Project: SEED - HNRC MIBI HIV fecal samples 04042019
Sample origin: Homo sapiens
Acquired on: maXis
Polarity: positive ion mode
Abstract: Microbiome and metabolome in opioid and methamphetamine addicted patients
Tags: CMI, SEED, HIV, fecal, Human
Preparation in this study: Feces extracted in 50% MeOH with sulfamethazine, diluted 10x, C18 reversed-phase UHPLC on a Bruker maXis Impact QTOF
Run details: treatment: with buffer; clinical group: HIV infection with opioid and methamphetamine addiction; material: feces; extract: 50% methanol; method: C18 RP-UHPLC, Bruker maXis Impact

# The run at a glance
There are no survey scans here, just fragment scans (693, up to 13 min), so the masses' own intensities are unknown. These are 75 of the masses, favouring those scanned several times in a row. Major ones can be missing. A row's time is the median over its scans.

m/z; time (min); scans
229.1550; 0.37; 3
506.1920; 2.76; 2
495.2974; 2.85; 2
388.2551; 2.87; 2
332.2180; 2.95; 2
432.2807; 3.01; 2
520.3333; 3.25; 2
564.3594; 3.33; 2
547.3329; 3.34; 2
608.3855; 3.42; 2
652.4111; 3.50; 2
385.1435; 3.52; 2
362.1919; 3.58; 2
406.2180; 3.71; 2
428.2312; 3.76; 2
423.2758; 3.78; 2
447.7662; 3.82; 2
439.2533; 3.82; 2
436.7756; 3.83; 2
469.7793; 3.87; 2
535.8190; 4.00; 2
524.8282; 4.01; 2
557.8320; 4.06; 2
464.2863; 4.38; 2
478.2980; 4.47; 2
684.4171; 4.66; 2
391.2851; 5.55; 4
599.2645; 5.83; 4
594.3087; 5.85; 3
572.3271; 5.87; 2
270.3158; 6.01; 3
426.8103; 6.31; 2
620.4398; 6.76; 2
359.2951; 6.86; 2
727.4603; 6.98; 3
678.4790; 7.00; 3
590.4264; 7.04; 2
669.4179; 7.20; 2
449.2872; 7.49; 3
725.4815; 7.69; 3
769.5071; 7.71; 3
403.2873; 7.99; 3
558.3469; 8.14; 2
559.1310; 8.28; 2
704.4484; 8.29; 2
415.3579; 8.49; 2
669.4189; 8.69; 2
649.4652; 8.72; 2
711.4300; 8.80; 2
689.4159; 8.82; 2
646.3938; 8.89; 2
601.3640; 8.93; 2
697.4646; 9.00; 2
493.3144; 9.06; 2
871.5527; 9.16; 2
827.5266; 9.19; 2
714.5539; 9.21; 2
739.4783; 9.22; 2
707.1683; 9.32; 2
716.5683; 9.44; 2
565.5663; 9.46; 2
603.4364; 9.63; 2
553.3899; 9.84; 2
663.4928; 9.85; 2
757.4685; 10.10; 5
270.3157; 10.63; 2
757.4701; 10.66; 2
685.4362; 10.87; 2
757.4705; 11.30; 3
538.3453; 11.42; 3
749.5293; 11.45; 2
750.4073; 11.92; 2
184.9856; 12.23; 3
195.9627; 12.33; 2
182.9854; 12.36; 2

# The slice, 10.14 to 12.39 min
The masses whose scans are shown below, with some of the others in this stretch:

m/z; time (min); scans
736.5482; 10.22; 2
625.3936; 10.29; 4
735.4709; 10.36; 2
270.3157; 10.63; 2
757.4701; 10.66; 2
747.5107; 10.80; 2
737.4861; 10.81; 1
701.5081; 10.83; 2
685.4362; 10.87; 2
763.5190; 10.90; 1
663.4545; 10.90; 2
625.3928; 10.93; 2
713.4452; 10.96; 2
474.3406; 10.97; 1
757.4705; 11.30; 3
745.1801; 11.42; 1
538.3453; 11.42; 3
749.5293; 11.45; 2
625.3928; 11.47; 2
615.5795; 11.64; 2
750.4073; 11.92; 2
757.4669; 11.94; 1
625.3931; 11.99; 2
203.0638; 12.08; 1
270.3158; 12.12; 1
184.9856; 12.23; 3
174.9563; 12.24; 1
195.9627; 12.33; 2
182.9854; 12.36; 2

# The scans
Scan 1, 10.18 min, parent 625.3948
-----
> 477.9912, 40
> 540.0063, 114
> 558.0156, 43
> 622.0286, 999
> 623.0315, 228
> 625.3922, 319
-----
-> Ion formula probably C34H57O10+. The call may need more than this one scan. Much of the strong signal is not assigned to this ion.

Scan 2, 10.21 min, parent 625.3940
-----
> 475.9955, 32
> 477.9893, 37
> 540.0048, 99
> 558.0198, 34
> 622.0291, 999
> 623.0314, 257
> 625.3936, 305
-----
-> Ion formula probably C34H57O10+. The call may need more than this one scan. Much of the strong signal is not assigned to this ion.

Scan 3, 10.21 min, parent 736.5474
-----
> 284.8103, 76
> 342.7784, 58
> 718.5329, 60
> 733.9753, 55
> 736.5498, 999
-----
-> Ion formula probably C44H75NNaO6+. This scan alone may not settle the call.

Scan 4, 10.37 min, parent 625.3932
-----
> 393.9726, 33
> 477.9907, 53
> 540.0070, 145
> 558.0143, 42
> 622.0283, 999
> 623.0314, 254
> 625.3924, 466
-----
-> Ion formula C32H58NaO10+; adduct and structure open. This ion alone may not settle the call. Much of the strong signal is not assigned to this ion.

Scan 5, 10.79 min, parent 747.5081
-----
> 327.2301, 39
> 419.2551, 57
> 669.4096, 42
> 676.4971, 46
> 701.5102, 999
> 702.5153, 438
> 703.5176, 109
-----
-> Tentative formulas, best first: C38H78NaO8P2+, score 0.15.

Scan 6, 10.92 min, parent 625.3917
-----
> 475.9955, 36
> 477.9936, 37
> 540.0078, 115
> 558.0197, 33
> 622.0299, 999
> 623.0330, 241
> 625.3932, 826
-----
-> Ion formula C32H58NaO10+; adduct and structure open. This ion alone may not settle the call. Much of the strong signal is not assigned to this ion.

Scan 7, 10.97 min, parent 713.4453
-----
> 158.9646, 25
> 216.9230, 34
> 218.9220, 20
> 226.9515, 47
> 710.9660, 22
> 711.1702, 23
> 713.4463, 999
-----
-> Ion formula probably C36H66NaO12+. This ion alone may not settle the call.

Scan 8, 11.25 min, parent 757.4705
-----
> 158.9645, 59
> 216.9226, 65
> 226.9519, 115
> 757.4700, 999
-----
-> Ion formula probably C38H70NaO13+. This ion alone may not settle the call.

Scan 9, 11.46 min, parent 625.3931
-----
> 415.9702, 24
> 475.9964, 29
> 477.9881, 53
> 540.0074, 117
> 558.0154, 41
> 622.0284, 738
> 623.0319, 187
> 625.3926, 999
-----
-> Ion formula probably C32H58NaO10+. This ion alone may not settle the call. Much of the strong signal is not assigned to this ion.

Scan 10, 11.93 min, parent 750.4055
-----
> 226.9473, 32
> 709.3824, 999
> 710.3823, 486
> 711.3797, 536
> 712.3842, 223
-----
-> Tentative formulas, best first: C37H61NNaO13+, score 0.12.

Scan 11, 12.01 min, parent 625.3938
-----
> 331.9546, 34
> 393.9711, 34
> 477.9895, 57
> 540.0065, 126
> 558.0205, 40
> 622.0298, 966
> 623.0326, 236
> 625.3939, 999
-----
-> Ion formula C32H58NaO10+; adduct and structure open. This ion alone may not settle the call. Much of the strong signal is not assigned to this ion.

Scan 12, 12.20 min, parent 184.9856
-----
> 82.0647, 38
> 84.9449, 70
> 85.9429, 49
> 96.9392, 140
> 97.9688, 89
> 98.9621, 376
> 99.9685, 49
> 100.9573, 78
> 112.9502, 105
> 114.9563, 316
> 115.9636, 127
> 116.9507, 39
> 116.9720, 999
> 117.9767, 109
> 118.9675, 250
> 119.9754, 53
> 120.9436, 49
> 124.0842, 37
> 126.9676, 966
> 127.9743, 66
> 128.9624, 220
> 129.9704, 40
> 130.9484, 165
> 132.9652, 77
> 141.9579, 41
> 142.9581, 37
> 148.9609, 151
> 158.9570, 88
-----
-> Likely inorganic or metal-containing ion.

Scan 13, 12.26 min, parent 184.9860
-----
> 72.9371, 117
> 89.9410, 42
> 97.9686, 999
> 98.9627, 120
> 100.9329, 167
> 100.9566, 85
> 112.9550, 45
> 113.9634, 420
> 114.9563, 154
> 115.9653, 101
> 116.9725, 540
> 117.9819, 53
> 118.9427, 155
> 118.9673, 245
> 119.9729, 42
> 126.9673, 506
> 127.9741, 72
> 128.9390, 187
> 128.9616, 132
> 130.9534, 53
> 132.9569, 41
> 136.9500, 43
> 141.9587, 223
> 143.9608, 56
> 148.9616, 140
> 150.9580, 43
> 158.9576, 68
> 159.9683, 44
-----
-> Likely inorganic or metal-containing ion.

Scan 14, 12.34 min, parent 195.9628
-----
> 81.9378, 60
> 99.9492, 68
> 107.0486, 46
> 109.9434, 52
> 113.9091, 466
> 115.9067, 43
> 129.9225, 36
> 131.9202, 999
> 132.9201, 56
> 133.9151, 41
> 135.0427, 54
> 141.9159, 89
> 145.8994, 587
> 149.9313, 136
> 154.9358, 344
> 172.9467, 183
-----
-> Likely inorganic or metal-containing ion.

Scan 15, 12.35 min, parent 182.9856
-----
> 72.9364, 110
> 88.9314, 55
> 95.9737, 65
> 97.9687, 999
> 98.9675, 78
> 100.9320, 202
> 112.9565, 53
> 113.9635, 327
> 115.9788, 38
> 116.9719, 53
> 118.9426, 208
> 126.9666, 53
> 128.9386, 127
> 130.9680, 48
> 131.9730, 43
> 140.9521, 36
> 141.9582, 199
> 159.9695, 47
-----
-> Likely inorganic or metal-containing ion.

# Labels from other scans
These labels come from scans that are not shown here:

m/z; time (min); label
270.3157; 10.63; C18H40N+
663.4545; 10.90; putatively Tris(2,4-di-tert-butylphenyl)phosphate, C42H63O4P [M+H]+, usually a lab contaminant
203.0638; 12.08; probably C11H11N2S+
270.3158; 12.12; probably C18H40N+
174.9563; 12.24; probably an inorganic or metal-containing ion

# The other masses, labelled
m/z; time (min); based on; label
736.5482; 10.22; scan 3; tentatively C44H75NNaO6+
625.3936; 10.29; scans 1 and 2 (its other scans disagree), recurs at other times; tentatively C34H57O10+ (the spectrum may be mixed) (perhaps background, or a peak's tail)
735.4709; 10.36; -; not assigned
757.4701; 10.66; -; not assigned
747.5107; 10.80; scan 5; not assigned
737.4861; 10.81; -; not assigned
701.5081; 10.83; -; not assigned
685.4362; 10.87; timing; probably [M+Na]+ of the molecule that gives 663.4545 (putatively Tris(2,4-di-tert-butylphenyl)phosphate), usually a lab contaminant
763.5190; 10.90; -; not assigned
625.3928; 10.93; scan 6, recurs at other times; probably C32H58NaO10+ (the spectrum may be mixed) (perhaps background, or a peak's tail)
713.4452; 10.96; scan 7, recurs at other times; tentatively C36H66NaO12+ (perhaps background, or a peak's tail)
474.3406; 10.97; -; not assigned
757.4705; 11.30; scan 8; tentatively C38H70NaO13+
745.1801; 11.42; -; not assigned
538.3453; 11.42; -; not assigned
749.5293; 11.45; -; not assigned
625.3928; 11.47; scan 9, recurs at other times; tentatively C32H58NaO10+ (the spectrum may be mixed) (perhaps background, or a peak's tail)
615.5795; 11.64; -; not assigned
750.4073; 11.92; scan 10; not assigned
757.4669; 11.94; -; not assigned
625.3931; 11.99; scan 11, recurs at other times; probably C32H58NaO10+ (the spectrum may be mixed) (perhaps background, or a peak's tail)
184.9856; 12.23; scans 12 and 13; probably an inorganic or metal-containing ion
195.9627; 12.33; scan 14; probably an inorganic or metal-containing ion
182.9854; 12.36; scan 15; probably an inorganic or metal-containing ion

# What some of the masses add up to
- At 10.90 min, 2 masses probably come from one molecule, putatively Tris(2,4-di-tert-butylphenyl)phosphate (C42H63O4P), usually a lab contaminant: 663.4545 [M+H]+ and 685.4362 [M+Na]+.